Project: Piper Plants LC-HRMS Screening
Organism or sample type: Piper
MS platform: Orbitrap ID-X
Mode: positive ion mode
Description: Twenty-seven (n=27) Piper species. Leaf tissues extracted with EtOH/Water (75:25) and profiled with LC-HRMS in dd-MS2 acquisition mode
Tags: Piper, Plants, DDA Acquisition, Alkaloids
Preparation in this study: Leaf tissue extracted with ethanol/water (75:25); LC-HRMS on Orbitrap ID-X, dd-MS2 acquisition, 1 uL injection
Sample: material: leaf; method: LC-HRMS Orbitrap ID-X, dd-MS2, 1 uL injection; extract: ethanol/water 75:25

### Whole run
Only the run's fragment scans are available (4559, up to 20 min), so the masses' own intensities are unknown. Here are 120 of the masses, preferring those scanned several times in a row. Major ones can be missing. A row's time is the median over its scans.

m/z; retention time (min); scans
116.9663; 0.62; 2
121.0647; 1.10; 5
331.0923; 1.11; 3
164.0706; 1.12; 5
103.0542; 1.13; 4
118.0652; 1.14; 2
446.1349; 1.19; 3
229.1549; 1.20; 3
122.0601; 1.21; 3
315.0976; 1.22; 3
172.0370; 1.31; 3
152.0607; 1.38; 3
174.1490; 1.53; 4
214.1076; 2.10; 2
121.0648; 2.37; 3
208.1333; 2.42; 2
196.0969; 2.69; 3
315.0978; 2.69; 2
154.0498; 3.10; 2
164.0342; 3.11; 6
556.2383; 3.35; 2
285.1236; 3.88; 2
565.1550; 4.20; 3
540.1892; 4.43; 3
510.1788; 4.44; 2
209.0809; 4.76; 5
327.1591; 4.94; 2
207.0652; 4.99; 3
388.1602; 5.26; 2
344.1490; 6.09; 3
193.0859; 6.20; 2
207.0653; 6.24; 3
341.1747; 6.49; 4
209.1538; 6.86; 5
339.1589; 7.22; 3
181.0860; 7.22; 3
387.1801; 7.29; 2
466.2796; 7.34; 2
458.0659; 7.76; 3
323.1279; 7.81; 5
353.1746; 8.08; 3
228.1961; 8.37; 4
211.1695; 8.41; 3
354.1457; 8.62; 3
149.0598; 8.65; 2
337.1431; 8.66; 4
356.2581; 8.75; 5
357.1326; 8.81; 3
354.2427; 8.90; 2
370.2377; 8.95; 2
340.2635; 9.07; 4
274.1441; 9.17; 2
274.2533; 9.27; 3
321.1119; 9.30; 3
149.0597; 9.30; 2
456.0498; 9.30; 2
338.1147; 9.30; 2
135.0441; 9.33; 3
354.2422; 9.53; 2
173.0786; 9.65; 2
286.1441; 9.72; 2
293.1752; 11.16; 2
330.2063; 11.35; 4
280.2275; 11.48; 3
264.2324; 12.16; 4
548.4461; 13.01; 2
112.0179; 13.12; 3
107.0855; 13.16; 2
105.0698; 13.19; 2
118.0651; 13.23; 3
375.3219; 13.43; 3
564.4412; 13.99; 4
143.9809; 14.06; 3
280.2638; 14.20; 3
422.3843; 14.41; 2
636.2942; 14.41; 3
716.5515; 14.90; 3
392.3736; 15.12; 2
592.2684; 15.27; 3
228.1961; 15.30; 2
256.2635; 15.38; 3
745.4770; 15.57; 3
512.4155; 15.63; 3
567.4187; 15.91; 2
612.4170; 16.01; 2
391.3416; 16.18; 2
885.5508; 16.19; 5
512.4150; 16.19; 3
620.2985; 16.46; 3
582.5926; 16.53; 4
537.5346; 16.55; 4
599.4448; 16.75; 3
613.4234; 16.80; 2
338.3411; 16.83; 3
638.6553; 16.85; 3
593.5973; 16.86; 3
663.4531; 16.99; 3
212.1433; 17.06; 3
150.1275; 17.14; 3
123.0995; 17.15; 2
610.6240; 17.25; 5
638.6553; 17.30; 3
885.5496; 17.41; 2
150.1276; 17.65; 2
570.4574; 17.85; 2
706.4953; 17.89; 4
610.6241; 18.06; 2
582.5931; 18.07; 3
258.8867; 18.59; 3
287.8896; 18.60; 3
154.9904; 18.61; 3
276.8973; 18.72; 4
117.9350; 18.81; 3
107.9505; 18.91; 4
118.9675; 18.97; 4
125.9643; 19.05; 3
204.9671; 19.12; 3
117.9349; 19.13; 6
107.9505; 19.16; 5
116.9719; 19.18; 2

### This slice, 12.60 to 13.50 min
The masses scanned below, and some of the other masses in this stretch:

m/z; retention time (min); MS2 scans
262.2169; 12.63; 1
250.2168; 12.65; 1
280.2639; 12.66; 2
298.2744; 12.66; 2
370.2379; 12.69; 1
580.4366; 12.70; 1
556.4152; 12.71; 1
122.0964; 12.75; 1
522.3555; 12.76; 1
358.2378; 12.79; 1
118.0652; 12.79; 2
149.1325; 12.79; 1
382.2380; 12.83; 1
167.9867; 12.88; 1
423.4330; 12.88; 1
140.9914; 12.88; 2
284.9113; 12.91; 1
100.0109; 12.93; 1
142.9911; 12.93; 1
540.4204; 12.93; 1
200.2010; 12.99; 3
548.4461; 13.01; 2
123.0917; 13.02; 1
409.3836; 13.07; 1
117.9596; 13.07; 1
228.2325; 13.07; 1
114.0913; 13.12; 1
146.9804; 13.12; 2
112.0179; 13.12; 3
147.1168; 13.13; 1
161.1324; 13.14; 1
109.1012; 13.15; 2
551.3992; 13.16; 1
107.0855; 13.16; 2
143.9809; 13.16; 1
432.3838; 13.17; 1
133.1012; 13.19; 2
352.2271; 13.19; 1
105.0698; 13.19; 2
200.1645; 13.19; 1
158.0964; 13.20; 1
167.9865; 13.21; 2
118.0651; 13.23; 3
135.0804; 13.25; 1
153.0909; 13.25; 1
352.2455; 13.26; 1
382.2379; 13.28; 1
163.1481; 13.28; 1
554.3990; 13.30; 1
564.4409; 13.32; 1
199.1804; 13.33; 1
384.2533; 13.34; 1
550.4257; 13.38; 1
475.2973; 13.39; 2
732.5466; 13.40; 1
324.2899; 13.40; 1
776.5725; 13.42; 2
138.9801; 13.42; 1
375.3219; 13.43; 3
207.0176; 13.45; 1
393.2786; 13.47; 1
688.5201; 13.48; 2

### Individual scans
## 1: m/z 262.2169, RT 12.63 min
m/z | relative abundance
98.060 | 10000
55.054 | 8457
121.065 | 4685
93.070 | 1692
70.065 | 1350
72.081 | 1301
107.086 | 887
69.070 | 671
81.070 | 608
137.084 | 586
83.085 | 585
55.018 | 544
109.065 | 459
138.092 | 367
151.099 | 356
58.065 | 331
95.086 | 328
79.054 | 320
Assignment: Assigned ions: 121.065 C8H9O+, 98.060 C5H8NO+, 55.054 C4H7+. Composition C17H28NO+; not identified further. Estimated probability 0.97.

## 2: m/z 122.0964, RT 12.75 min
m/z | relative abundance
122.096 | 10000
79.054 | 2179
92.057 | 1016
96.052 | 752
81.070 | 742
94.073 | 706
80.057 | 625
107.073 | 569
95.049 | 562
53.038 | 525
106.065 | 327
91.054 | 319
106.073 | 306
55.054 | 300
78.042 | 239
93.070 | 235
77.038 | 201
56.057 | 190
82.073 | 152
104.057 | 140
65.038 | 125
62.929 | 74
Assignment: Composition C8H12N+; not identified further. Estimated probability 1.00.

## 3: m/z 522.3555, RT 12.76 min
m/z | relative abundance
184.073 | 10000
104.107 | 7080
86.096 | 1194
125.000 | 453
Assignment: Lipid: LPC 18:1 (C26H52NO7P, [M+H]+).

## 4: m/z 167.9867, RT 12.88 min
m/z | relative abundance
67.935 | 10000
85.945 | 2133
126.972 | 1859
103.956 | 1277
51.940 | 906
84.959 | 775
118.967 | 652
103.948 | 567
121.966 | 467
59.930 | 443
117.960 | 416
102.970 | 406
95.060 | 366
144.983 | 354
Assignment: Reads as inorganic or metal-containing ion. Estimated probability 0.80.

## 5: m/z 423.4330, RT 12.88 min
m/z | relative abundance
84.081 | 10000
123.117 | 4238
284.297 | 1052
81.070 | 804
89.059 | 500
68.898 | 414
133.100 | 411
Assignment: Assigned ions: 123.117 C9H15+, 84.081 C5H10N+, 81.070 C6H9+. [M+H]+ of C27H54N2O; probably N-(2,2,6,6-tetramethylpiperidin-4-yl)octadecanamide, CCCCCCCCCCCCCCCCCC(=O)NC1CC(C)(C)NC(C)(C)C1 or a near isomer. Estimated probability 0.71. Likely class: Fatty Acyls.

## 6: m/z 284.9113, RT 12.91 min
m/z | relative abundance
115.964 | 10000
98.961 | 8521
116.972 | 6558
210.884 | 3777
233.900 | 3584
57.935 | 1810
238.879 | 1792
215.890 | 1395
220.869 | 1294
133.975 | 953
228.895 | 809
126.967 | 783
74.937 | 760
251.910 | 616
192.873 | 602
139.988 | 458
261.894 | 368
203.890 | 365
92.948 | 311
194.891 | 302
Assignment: Reads as inorganic or metal-containing ion. Estimated probability 0.80.

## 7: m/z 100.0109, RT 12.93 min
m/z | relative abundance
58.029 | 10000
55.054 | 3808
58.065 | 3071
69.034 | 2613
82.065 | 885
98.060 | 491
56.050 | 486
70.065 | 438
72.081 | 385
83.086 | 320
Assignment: Unassigned.

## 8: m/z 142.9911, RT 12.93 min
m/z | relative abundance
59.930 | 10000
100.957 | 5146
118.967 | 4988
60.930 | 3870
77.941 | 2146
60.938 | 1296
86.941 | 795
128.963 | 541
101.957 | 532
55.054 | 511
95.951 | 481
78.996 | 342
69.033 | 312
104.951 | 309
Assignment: Reads as inorganic or metal-containing ion. Estimated probability 0.80.

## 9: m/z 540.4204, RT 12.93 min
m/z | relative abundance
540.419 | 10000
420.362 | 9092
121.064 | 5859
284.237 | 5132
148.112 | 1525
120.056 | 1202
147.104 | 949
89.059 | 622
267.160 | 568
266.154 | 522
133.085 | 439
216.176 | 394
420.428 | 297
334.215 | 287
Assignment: Low-mass fragments fit 148.112 C10H14N+, 121.064 C8H9O+, 89.059 C4H9O2+.

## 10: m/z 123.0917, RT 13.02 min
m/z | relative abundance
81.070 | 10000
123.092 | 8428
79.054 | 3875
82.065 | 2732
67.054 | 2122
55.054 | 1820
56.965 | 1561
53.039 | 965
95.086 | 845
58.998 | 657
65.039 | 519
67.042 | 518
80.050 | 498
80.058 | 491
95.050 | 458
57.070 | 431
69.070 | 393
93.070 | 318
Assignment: Candidate ion formulas, none certain: C7H11N2+ 0.74. If right, neutral C7H10N2, [M+H]+. Under C7H11N2+: fragments: 82.065 C5H8N+, 81.070 C6H9+, 79.054 C6H7+, 67.054 C5H7+. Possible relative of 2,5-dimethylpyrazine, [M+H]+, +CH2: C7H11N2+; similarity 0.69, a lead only.

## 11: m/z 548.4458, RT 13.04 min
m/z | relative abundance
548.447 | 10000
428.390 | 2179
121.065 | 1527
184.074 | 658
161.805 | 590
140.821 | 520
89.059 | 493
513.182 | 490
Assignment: Low-mass fragments fit 121.065 C8H9O+, 89.059 C4H9O2+.

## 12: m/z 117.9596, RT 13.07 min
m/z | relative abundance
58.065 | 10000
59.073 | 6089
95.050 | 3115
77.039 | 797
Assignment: No annotation.

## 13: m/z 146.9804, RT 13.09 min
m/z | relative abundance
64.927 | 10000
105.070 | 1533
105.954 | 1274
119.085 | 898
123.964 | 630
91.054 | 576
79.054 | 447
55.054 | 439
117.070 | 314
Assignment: No confident match or formula.

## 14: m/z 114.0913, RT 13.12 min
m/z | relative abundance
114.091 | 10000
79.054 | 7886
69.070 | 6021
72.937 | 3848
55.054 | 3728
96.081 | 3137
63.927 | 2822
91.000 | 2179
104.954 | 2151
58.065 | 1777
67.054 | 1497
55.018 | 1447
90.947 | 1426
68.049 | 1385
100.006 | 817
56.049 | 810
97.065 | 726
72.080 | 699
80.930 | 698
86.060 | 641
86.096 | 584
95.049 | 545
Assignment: Mass differences fit H2O to 96.081, H2O + NH3 to 79.054, CH3NO to 69.070, C3H9N to 55.018. Fragment formulas: 79.054 C6H7+, 69.070 C5H9+. C6H12NO+; most likely C6H11NO as [M+H]+. No structure assigned. Estimated probability 0.79.
Ranked candidates:
Caprolactam, OC1=NCCCCC1 as [M+H]+ (0.12)
Aminocaproic acid, NCCCCCC(=O)O as [M+H-H2O]+ (0.04)
Leucine, CC(C)CC(N)C(=O)O as [M+H-H2O]+ (0.04)
3-iminohexan-2-one, CCCC(=N)C(C)=O as [M+H]+ (0.03)
not listed (0.77)

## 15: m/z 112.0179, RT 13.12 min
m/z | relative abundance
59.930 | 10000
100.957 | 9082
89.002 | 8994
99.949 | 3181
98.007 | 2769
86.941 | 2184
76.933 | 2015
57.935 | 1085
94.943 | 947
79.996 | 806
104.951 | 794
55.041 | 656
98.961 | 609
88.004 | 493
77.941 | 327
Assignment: Reads as inorganic or metal-containing ion. Estimated probability 0.80.

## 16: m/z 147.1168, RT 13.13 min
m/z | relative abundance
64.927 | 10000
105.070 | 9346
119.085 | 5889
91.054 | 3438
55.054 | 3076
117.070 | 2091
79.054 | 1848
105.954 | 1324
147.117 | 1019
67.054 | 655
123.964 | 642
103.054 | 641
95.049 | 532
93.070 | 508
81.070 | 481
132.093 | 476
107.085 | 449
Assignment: Mass differences fit C2H4 to 119.085, C3H6 to 105.070, C4H8 to 91.054, C5H8 to 79.054. Peaks explained: 119.085 C9H11+, 105.070 C8H9+, 91.054 C7H7+. Composition C11H15+; not identified further. Estimated probability 0.98.

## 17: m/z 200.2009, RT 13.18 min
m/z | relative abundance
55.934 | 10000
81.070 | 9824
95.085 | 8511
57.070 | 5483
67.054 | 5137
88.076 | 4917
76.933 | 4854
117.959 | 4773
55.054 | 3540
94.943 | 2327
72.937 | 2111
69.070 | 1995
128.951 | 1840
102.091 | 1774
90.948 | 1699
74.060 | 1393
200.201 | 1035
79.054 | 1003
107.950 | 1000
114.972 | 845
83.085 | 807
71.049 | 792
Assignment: C12H26NO+; most likely C12H25NO as [M+H]+. No structure assigned. Estimated probability 0.97.
Ranked candidates for C12H25NO [M+H]+:
Dodecanamide, CCCCCCCCCCCC(N)=O (0.21)
not listed (0.79)

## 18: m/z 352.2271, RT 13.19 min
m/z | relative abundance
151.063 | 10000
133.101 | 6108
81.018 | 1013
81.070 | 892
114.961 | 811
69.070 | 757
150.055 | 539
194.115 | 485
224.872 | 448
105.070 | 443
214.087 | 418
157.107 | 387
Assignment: C23H30NO2+; most likely C23H29NO2 as [M+H]+. No structure assigned. Estimated probability 0.82.

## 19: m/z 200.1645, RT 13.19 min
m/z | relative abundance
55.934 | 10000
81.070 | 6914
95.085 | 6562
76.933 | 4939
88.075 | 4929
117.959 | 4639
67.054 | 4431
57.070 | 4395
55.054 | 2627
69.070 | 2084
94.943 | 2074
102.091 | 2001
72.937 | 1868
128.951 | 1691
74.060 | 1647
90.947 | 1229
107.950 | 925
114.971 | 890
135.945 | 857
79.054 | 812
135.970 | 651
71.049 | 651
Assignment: Best ion formula, uncertain: C11H22NO2+. Estimated probability 0.85.

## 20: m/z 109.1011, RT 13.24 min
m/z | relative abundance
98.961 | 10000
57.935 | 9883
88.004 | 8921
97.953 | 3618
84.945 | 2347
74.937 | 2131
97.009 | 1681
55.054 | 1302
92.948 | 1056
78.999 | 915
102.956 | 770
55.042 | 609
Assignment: Composition C8H13+; not identified further. A better scan would help confirm this. Much of the strong signal is not assigned to this ion.

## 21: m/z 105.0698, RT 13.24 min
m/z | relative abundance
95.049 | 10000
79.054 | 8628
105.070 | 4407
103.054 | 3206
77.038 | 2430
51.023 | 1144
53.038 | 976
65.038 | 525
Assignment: Mass differences fit C2H4 to 77.038. Peaks explained: 79.054 C6H7+, 77.038 C6H5+, 53.038 C4H5+, 51.023 C4H3+. Composition C8H9+; not identified further.

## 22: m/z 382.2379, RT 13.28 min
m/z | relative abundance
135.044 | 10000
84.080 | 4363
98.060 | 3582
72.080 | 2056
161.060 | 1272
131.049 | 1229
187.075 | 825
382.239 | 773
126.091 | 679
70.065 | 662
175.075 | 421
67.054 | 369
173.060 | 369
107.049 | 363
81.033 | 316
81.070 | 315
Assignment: Assigned product ions: 135.044 C8H7O2+, 98.060 C5H8NO+, 84.080 C5H10N+, 72.080 C4H10N+. [M+H]+ of C24H31NO3; a weak lead is O=C(C=CC=CCCCCCCC=Cc1ccc2c(c1)OCO2)N1CCCC1 or something close to it. Estimated probability 0.52. Likely class: Benzodioxoles.
Ranked candidates for C24H31NO3 [M+H]+:
O=C(C=CC=CCCCCCCC=Cc1ccc2c(c1)OCO2)N1CCCC1 (0.16)
CC(C)CNC(=O)C=CC=CC=CCCCCC=Cc1ccc2c(c1)OCO2 (in silico) (0.04)
not listed (0.80)

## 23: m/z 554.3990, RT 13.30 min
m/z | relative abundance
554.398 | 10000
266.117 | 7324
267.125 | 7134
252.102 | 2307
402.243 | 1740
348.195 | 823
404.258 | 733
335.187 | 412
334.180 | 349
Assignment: Candidate ion formulas, none certain: C38H52NO2+ 0.81. Under C38H52NO2+: assigned product ions: 402.243 C27H32NO2+, 266.117 C17H16NO2+, 252.102 C16H14NO2+.

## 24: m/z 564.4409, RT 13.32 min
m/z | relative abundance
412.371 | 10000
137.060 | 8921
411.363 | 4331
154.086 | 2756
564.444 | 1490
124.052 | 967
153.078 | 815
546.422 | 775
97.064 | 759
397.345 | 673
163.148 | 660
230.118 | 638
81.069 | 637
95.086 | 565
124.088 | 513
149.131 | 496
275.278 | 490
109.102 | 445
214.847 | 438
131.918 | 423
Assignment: Fragment formulas: 397.345 C28H45O+, 230.118 C14H16NO2+, 163.148 C12H19+, 154.086 C8H12NO2+, 137.060 C8H9O2+, 97.064 C6H9O+. Best ion formula, uncertain: C37H58NO3+. Estimated probability 0.58.

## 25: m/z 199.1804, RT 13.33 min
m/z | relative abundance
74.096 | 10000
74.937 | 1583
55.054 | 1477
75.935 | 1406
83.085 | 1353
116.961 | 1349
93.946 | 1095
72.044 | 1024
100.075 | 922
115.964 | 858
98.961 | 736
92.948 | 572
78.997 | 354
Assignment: Best ion formula, uncertain: C11H23N2O+. This spectrum alone may not be enough to confirm it. Estimated probability 0.84.
Ranked candidates for C11H22N2O [M+H]+:
3-cyclohexyl-1,1-diethylurea, CCN(CC)C(=O)NC1CCCCC1 (0.14)
not listed (0.86)

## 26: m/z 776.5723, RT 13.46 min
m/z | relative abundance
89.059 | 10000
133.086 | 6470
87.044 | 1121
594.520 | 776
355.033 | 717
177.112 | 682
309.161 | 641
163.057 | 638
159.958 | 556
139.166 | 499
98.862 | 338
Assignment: Best ion formula, uncertain: C38H82NO14+. Estimated probability 0.50. Likely class: Organooxygen compounds.
Ranked candidates for C38H78O14 [M+NH4]+:
CCCCCCCCCCCCOCCOCCOCCOCCOCCOCCOCCOCCOCCOCCOCCOCCOCCO (0.42)
not listed (0.58)

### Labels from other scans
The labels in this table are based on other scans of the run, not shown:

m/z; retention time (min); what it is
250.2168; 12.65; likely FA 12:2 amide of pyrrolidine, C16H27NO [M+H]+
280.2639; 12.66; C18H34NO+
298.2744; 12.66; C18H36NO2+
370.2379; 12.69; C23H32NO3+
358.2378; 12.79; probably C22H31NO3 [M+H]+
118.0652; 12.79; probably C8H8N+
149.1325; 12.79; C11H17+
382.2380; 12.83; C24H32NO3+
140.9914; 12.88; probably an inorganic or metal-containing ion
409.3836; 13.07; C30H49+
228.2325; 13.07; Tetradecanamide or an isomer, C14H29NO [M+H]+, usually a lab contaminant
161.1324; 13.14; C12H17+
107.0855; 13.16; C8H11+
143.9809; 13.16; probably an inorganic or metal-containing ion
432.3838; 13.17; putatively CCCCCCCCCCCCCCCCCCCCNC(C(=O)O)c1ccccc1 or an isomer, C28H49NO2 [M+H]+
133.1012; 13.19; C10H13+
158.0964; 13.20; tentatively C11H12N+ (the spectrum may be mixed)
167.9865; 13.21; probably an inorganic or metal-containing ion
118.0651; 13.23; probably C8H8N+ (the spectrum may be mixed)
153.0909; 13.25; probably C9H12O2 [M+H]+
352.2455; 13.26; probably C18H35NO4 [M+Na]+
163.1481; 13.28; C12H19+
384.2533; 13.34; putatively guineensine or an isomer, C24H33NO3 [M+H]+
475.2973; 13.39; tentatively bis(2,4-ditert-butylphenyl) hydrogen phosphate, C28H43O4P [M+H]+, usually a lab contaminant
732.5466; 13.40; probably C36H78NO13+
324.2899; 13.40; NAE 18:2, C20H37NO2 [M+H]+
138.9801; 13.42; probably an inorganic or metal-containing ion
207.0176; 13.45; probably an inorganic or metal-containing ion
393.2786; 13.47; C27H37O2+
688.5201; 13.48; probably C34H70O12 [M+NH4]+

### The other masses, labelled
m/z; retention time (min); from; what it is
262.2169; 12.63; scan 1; C17H28NO+
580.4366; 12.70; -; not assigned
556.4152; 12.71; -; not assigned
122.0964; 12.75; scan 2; C8H12N+
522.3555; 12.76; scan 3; LPC 18:1, C26H52NO7P [M+H]+
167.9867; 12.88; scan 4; probably an inorganic or metal-containing ion
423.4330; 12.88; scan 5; likely N-(2,2,6,6-tetramethylpiperidin-4-yl)octadecanamide or an isomer, C27H54N2O [M+H]+, usually a lab contaminant
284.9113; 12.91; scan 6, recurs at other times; probably an inorganic or metal-containing ion (perhaps background, or a peak's tail)
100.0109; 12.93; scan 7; not assigned
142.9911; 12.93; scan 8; probably an inorganic or metal-containing ion
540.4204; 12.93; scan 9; not assigned
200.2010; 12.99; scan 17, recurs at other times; probably C12H25NO [M+H]+ (perhaps background, or a peak's tail)
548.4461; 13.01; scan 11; not assigned
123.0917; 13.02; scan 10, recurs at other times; not assigned (perhaps background, or a peak's tail)
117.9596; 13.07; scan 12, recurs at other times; not assigned (perhaps background, or a peak's tail)
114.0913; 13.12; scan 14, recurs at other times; probably C6H11NO [M+H]+ (perhaps background, or a peak's tail)
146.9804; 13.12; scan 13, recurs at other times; not assigned (perhaps background, or a peak's tail)
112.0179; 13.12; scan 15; probably an inorganic or metal-containing ion
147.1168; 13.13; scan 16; C11H15+
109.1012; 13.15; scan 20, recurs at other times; probably C8H13+ (the spectrum may be mixed) (perhaps background, or a peak's tail)
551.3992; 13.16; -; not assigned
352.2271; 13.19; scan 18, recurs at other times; probably C23H29NO2 [M+H]+ (perhaps background, or a peak's tail)
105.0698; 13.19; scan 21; probably C8H9+
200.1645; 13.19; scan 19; tentatively C11H22NO2+
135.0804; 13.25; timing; probably [M+H-H2O]+ of the molecule that gives 153.0909 (C9H12O2)
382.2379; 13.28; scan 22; tentatively O=C(C=CC=CCCCCCCC=Cc1ccc2c(c1)OCO2)N1CCCC1 or an isomer, C24H31NO3 [M+H]+
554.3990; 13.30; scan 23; not assigned
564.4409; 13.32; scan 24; tentatively C37H58NO3+
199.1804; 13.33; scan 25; tentatively C11H23N2O+
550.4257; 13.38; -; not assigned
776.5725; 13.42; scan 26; tentatively C38H82NO14+
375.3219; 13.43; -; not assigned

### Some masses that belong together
- At 13.25 min, 2 masses probably come from one molecule, C9H12O2: 153.0909 [M+H]+ and 135.0804 [M+H-H2O]+.